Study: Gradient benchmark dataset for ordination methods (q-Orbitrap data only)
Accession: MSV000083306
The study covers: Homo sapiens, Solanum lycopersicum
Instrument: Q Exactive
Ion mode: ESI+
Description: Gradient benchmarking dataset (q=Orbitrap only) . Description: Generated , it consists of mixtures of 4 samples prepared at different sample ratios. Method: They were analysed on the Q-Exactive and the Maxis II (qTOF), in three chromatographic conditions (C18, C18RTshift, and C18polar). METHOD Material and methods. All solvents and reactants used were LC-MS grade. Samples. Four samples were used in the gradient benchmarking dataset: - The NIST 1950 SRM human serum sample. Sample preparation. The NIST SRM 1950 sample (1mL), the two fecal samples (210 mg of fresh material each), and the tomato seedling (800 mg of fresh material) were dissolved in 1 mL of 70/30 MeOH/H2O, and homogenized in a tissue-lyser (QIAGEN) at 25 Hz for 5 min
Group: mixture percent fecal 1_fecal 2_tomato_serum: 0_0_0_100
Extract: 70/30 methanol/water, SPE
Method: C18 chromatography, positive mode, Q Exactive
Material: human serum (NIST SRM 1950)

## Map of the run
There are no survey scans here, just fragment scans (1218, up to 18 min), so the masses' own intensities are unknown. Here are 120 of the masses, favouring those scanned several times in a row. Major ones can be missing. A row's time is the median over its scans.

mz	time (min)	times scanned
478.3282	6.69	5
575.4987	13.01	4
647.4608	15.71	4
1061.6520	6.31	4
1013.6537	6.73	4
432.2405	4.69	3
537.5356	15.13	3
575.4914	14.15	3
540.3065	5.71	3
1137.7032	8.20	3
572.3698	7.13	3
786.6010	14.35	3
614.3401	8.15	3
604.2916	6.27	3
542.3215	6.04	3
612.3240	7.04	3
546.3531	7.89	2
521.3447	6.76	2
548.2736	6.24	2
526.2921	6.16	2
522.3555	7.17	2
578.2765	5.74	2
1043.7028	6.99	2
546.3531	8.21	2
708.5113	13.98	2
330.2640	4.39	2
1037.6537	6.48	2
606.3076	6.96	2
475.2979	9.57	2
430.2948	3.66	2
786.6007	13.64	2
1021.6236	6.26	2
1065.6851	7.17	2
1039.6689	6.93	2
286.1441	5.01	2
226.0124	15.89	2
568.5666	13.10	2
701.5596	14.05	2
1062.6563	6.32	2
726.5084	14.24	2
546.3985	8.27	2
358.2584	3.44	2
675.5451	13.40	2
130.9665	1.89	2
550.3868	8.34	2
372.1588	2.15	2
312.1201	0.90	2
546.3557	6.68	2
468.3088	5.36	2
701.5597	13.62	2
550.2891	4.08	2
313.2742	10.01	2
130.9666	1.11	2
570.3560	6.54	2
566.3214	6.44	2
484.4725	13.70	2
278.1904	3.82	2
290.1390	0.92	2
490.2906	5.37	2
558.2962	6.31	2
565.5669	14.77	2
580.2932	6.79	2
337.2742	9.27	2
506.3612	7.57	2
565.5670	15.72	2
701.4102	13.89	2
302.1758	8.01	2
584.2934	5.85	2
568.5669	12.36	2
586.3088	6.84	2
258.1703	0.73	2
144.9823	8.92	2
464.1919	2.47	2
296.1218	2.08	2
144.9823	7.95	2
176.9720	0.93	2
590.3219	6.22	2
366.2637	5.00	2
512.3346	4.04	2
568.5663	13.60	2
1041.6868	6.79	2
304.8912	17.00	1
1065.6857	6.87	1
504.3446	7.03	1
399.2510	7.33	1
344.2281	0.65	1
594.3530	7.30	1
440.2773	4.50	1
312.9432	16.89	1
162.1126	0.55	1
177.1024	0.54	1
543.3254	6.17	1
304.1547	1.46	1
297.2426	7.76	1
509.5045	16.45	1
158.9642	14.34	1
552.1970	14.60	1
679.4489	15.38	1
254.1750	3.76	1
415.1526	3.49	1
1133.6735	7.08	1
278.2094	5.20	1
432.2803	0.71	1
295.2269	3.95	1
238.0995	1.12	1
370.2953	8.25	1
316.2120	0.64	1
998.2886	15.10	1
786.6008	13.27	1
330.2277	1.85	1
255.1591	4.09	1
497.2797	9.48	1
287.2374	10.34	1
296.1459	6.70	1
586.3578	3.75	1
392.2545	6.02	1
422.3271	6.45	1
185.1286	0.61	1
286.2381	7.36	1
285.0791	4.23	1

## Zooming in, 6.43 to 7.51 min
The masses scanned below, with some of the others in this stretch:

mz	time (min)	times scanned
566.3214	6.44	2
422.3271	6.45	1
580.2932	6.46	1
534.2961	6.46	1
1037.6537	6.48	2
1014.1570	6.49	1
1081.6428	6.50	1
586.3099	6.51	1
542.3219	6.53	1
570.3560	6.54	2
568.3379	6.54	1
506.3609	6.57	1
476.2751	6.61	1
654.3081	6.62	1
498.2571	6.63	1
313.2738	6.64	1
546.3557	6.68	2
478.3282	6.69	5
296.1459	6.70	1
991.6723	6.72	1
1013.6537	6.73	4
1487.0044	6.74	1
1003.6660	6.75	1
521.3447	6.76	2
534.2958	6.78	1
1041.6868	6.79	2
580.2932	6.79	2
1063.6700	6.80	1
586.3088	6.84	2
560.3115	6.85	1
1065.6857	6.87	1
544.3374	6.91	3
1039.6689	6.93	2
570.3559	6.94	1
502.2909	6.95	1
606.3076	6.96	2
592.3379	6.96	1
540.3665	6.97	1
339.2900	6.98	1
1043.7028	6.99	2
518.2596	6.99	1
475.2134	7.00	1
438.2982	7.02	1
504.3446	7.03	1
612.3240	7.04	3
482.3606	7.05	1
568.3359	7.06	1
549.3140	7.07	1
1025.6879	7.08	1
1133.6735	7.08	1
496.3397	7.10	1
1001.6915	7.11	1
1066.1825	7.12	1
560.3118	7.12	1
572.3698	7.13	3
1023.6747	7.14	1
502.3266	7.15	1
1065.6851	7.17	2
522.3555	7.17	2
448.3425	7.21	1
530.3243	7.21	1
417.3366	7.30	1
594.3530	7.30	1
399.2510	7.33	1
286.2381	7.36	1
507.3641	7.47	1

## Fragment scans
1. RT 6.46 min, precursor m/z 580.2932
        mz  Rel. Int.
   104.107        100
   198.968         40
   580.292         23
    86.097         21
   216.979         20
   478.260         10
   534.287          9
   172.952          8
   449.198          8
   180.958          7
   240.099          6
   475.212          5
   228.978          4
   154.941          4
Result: Fragments with one fitting formula: 104.107 C5H14NO+, 86.097 C5H12N+. Formula: undetermined. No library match.

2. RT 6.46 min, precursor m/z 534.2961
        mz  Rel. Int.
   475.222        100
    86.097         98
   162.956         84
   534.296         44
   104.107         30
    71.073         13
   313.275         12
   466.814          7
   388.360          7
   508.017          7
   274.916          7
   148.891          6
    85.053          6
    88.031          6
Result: C24H50KNO7P+; most likely C24H50NO7P as [M+K]+. No structure assigned. (p = 0.98). Likely class: Glycerophospholipids.
Fragment ions:
86.097 C5H12N+
104.107 C5H14NO+
162.956 C2H5KO4P+
313.275 C19H37O3+
475.222 C21H41KO7P+ loss of C3H9N
534.296 C24H50KNO7P+ precursor

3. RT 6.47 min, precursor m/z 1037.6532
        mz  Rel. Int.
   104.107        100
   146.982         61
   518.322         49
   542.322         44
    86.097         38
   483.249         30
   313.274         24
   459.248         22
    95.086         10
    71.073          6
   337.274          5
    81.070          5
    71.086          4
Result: Tentatively the lipid LPC 17:1 (C25H50NO7P, [2M+Na]+). This ion alone may not settle the call. (p = 0.60).
Fragment ions:
71.086 C5H11+
81.070 C6H9+
86.097 C5H12N+
95.086 C7H11+
104.107 C5H14NO+
146.982 C2H5NaO4P+
518.322 C24H50NNaO7P+

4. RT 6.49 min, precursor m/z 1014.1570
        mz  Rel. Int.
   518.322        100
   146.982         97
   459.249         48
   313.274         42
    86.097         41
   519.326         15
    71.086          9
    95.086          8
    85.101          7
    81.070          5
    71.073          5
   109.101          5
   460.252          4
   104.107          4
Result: Fragments with one fitting formula: 95.086 C7H11+, 86.097 C5H12N+, 85.101 C6H13+, 81.070 C6H9+, 71.086 C5H11+. Formula: undetermined. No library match.

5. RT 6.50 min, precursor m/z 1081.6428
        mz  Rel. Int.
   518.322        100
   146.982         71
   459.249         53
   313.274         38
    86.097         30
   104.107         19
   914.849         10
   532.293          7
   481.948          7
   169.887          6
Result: Fragments with one fitting formula: 104.107 C5H14NO+, 86.097 C5H12N+. Formula: undetermined. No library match.

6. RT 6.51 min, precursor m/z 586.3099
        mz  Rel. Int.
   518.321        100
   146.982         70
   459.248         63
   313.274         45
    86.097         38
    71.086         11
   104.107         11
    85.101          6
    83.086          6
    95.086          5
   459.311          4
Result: Fragments with one fitting formula: 104.107 C5H14NO+, 95.086 C7H11+, 86.097 C5H12N+, 85.101 C6H13+, 83.086 C6H11+, 71.086 C5H11+. Formula: undetermined. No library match.

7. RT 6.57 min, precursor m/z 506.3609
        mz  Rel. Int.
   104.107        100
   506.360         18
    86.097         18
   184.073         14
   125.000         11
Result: Probably LPC O-18:2, C26H52NO6P, as [M+H]+. (p = 0.77).
Fragment ions:
86.097 C5H12N+
104.107 C5H14NO+
125.000 C2H6O4P+
184.073 C5H15NO4P+
506.360 C26H53NO6P+ precursor

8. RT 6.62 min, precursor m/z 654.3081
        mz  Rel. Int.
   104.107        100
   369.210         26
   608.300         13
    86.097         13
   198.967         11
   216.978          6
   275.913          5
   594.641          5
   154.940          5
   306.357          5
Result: Fragments with one fitting formula: 104.107 C5H14NO+, 86.097 C5H12N+. Tentative formulas, best first: C34H49NNaO8S+ 0.46. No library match.

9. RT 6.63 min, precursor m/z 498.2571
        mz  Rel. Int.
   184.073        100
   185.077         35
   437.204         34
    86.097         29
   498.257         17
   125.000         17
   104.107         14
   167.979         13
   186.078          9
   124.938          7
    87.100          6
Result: Fragments with one fitting formula: 104.107 C5H14NO+, 86.097 C5H12N+. Formula: undetermined. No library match.

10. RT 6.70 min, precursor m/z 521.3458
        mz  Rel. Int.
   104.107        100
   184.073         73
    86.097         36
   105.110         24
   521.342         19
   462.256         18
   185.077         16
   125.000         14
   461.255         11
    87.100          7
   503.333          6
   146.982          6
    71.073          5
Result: Fragments with one fitting formula: 104.107 C5H14NO+, 86.097 C5H12N+. Formula: undetermined. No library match.

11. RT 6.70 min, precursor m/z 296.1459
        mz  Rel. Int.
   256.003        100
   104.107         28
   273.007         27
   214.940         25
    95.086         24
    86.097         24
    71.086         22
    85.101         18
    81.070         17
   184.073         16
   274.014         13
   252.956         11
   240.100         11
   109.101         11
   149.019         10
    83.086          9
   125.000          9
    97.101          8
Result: Fragments with one fitting formula: 109.101 C8H13+, 104.107 C5H14NO+, 97.101 C7H13+, 95.086 C7H11+, 86.097 C5H12N+, 85.101 C6H13+, 83.086 C6H11+, 81.070 C6H9+, 71.086 C5H11+. Formula: undetermined. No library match.

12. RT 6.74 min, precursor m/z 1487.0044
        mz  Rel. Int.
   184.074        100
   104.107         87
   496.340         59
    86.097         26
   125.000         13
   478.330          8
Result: Fragments with one fitting formula: 104.107 C5H14NO+, 86.097 C5H12N+. Formula: undetermined. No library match.

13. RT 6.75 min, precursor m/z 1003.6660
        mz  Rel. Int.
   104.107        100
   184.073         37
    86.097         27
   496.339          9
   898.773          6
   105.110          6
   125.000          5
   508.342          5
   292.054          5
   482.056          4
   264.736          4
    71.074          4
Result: Fragments with one fitting formula: 104.107 C5H14NO+, 86.097 C5H12N+. Formula: undetermined. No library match.

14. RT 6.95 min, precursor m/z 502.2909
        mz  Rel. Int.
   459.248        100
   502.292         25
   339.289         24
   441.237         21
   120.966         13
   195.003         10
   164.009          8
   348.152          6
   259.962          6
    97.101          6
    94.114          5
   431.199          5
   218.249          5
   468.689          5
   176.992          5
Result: Lipid LPE 18:1 (C23H46NO7P, [M+Na]+), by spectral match. Double-bond position and branching are not determined. Compound class: lysophosphatidylethanolamine.
Fragment ions:
164.009 C2H8NNaO4P+
176.992 C3H7NaO5P+
195.003 C3H9NaO6P+
339.289 C21H39O3+ loss of C2H7NNaO4P
441.237 C21H39NaO6P+ loss of C2H7NO
459.248 C21H41NaO7P+ loss of C2H5N
502.292 C23H46NNaO7P+ precursor

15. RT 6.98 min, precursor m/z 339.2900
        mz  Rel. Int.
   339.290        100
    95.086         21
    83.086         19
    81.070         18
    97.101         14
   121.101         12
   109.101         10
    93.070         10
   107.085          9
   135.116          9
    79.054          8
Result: Ion formula C21H39O3+; adduct and structure open. (p = 1.00). Likely class: Glycerolipids.
Fragment ions:
79.054 C6H7+
81.070 C6H9+
83.086 C6H11+
93.070 C7H9+
95.086 C7H11+
97.101 C7H13+
107.085 C8H11+
109.101 C8H13+
121.101 C9H13+
135.116 C10H15+
339.290 C21H39O3+ precursor

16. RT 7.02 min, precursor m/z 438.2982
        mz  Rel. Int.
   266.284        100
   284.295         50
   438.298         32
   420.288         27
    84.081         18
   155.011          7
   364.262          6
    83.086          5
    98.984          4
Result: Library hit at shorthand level: LPE O-16:1 | C21H44NO6P | [M+H]+. Double-bond position and branching are not determined. Belongs to ether lysophosphatidylethanolamine.
Fragment ions:
83.086 C6H11+
84.081 C5H10N+
98.984 H4O4P+
155.011 C3H8O5P+
266.284 C18H36N+ loss of C3H9O6P
284.295 C18H38NO+ loss of C3H7O5P
364.262 C18H39NO4P+ loss of C3H6O2
420.288 C21H43NO5P+ loss of H2O
438.298 C21H45NO6P+ precursor

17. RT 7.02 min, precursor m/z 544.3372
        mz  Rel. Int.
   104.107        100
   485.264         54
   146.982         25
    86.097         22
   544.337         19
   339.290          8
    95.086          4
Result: C26H52NO7P, seen as [M+Na]+: LPC 18:1. The chain is known only by its carbons and double bonds. Belongs to lysophosphatidylcholine.
Fragment ions:
86.097 C5H12N+
95.086 C7H11+
104.107 C5H14NO+
146.982 C2H5NaO4P+
339.290 C21H39O3+
485.264 C23H43NaO7P+ loss of C3H9N
544.337 C26H52NNaO7P+ precursor

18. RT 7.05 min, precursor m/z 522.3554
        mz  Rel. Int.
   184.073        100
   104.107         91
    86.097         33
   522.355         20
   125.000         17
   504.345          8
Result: Lipid: LPC 18:1 (C26H52NO7P, [M+H]+).
Fragment ions:
86.097 C5H12N+
104.107 C5H14NO+
125.000 C2H6O4P+
184.073 C5H15NO4P+
504.345 C26H51NO6P+ loss of H2O
522.355 C26H53NO7P+ precursor

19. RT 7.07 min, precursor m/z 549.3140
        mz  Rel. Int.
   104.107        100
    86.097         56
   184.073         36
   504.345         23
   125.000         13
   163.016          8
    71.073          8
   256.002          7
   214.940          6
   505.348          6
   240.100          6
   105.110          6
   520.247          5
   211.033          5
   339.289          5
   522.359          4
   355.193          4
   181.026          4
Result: Fragments with one fitting formula: 104.107 C5H14NO+, 86.097 C5H12N+. Formula: undetermined. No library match.

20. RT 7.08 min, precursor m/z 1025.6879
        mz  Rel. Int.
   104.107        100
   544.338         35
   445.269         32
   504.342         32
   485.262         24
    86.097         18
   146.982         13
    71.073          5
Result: Fragments with one fitting formula: 104.107 C5H14NO+, 86.097 C5H12N+. Formula: undetermined. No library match.

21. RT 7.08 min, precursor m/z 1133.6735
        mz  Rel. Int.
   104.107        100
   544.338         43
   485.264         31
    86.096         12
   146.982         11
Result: Fragments with one fitting formula: 104.107 C5H14NO+, 86.096 C5H12N+. Formula: undetermined. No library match.

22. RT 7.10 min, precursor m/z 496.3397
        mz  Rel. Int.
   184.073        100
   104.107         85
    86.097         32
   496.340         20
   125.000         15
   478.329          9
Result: Level 3: LPC 16:0 | C24H50NO7P | [M+H]+.
Fragment ions:
86.097 C5H12N+
104.107 C5H14NO+
125.000 C2H6O4P+
184.073 C5H15NO4P+
478.329 C24H49NO6P+ loss of H2O
496.340 C24H51NO7P+ precursor

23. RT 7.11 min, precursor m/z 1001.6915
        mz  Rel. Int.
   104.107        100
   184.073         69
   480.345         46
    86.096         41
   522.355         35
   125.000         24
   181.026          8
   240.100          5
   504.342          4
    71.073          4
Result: Fragments with one fitting formula: 104.107 C5H14NO+, 86.096 C5H12N+. Formula: undetermined. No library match.

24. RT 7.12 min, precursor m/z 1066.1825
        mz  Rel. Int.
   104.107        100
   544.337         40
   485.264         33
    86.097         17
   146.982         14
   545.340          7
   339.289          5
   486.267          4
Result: Fragments with one fitting formula: 104.107 C5H14NO+, 86.097 C5H12N+. Formula: undetermined. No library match.

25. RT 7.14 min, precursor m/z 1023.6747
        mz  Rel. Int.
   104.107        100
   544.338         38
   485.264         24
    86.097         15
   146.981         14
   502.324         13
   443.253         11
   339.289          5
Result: Fragments with one fitting formula: 104.107 C5H14NO+, 86.097 C5H12N+. Formula: undetermined. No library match.

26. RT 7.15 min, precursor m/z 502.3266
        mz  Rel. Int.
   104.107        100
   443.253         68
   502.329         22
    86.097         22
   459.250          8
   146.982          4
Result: C24H50NNaO6P+; most likely C24H50NO6P as [M+Na]+. No structure assigned. (p = 1.00). Likely class: Glycerophospholipids.
Fragment ions:
86.097 C5H12N+
104.107 C5H14NO+
146.982 C2H5NaO4P+
443.253 C21H41NaO6P+ loss of C3H9N
502.329 C24H50NNaO6P+ precursor

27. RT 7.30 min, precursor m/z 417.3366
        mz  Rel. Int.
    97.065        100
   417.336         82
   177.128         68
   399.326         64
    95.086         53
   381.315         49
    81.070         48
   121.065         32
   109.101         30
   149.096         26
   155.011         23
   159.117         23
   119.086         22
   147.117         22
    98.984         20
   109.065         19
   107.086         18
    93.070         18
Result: C27H45O3+; most likely C27H44O3 as [M+H]+. No structure assigned. (p = 0.80). Likely class: Steroids and steroid derivatives.
Fragment ions:
81.070 C6H9+
93.070 C7H9+
95.086 C7H11+
97.065 C6H9O+
107.086 C8H11+
109.065 C7H9O+
109.101 C8H13+
119.086 C9H11+
121.065 C8H9O+
147.117 C11H15+
149.096 C10H13O+
159.117 C12H15+
177.128 C12H17O+
381.315 C27H41O+ loss of 2 H2O
399.326 C27H43O2+ loss of H2O
417.336 C27H45O3+ precursor
Possible structures for C27H44O3 [M+H]+ (probability):
7alpha,26-dihydroxycholest-4-en-3-one, CC(CO)CCCC(C)C1CCC2C3C(O)CC4=CC(=O)CCC4(C)C3CCC12C (25%)
7alpha,25-dihydroxy-4-cholesten-3-one, CC(CCCC(C)(C)O)C1CCC2C3C(O)CC4=CC(=O)CCC4(C)C3CCC12C (5%)
CC12CCC(=O)C=C1CC(CCCCCCCO)C1C2CCC2(C)C1CCC2(C)O (4%)
7alpha,24-dihydroxycholest-4-en-3-one, CC(C)C(O)CCC(C)C1CCC2C3C(O)CC4=CC(=O)CCC4(C)C3CCC12C (3%)
something else (63%)

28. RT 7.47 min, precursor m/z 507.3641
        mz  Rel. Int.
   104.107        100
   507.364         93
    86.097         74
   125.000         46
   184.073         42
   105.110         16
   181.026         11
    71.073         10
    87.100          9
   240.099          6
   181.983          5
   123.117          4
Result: Probably LPC O-18:2, C26H52NO6P, as [M+H]+. The selected precursor is its M+1 isotope peak. (p = 0.88)

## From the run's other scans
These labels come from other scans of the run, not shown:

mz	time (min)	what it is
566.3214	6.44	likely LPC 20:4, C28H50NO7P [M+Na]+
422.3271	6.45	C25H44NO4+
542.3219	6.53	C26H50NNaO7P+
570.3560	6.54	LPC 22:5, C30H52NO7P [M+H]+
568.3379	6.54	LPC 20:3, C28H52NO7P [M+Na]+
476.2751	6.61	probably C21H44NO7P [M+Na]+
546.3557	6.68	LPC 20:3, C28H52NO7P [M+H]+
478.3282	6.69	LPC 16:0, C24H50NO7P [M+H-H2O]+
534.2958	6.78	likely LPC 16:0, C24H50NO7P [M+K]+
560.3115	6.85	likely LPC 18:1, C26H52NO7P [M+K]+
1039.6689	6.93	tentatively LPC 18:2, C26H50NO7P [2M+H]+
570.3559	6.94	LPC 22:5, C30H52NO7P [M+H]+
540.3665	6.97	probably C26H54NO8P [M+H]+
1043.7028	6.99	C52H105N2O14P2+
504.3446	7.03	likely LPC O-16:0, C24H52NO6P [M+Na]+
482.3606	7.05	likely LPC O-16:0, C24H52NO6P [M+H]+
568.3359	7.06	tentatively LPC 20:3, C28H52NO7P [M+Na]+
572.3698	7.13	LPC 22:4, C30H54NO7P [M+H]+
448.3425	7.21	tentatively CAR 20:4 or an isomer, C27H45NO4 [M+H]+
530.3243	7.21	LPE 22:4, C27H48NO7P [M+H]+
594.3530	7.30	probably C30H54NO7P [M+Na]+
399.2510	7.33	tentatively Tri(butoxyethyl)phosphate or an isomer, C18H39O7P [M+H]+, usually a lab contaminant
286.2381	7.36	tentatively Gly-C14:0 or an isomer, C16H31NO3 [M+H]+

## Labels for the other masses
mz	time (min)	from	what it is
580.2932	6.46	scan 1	unknown
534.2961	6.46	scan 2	probably C24H50NO7P [M+K]+
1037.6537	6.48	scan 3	tentatively LPC 17:1, C25H50NO7P [2M+Na]+, often an added standard
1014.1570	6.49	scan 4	unknown
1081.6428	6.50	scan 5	unknown
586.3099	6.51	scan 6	unknown
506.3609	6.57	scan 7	likely LPC O-18:2, C26H52NO6P [M+H]+
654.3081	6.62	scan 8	unknown
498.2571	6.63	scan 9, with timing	probably [M+2Na-H]+ of the molecule that gives 476.2751 (C21H44NO7P)
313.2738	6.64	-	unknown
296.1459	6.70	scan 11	unknown
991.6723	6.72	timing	probably [2M+H]+ of the molecule that gives 534.2958 (likely LPC 16:0)
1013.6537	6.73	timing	probably [2M+Na]+ of the molecule that gives 534.2958 (likely LPC 16:0)
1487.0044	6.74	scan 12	unknown
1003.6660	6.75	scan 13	unknown
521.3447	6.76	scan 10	unknown
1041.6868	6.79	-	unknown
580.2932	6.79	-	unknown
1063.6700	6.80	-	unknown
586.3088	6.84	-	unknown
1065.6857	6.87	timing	probably [2M+Na]+ of the molecule that gives 560.3115 (likely LPC 18:1)
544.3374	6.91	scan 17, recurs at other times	putatively LPC 18:1, C26H52NO7P [M+Na]+ (perhaps background, or a peak's tail)
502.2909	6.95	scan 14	putatively LPE 18:1, C23H46NO7P [M+Na]+
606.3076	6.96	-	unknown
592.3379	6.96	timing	probably [M+Na]+ of the molecule that gives 570.3559 (LPC 22:5)
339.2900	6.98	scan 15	C21H39O3+
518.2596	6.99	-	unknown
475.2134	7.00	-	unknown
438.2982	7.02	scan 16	putatively LPE O-16:1, C21H44NO6P [M+H]+
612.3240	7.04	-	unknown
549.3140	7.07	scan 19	unknown
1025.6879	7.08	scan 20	unknown
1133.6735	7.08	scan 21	unknown
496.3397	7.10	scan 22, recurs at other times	LPC 16:0, C24H50NO7P [M+H]+ (perhaps background, or a peak's tail)
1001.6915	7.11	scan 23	unknown
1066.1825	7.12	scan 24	unknown
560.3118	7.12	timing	probably [M+K]+ of the molecule that gives 522.3555 (LPC 18:1)
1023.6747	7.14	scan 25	unknown
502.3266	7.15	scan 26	probably C24H50NO6P [M+Na]+
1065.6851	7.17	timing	probably [2M+Na]+ of the molecule that gives 522.3555 (LPC 18:1)
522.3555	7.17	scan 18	LPC 18:1, C26H52NO7P [M+H]+
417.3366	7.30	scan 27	probably C27H44O3 [M+H]+
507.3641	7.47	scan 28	perhaps an isotope peak of C26H53NO6P+

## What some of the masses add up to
- At 6.61 min, 2 masses probably come from one molecule, C21H44NO7P: 476.2751 [M+Na]+ and 498.2571 [M+2Na-H]+.
- At 6.78 min, 3 masses probably come from one molecule, likely LPC 16:0 (C24H50NO7P): 534.2958 [M+K]+, 991.6723 [2M+H]+ and 1013.6537 [2M+Na]+.
- At 6.85 min, 2 masses probably come from one molecule, likely LPC 18:1 (C26H52NO7P): 560.3115 [M+K]+ and 1065.6857 [2M+Na]+.
- At 6.94 min, 2 masses probably come from one molecule, LPC 22:5 (C30H52NO7P): 570.3559 [M+H]+ and 592.3379 [M+Na]+.
- At 7.17 min, 3 masses probably come from one molecule, LPC 18:1 (C26H52NO7P): 522.3555 [M+H]+, 560.3118 [M+K]+ and 1065.6851 [2M+Na]+.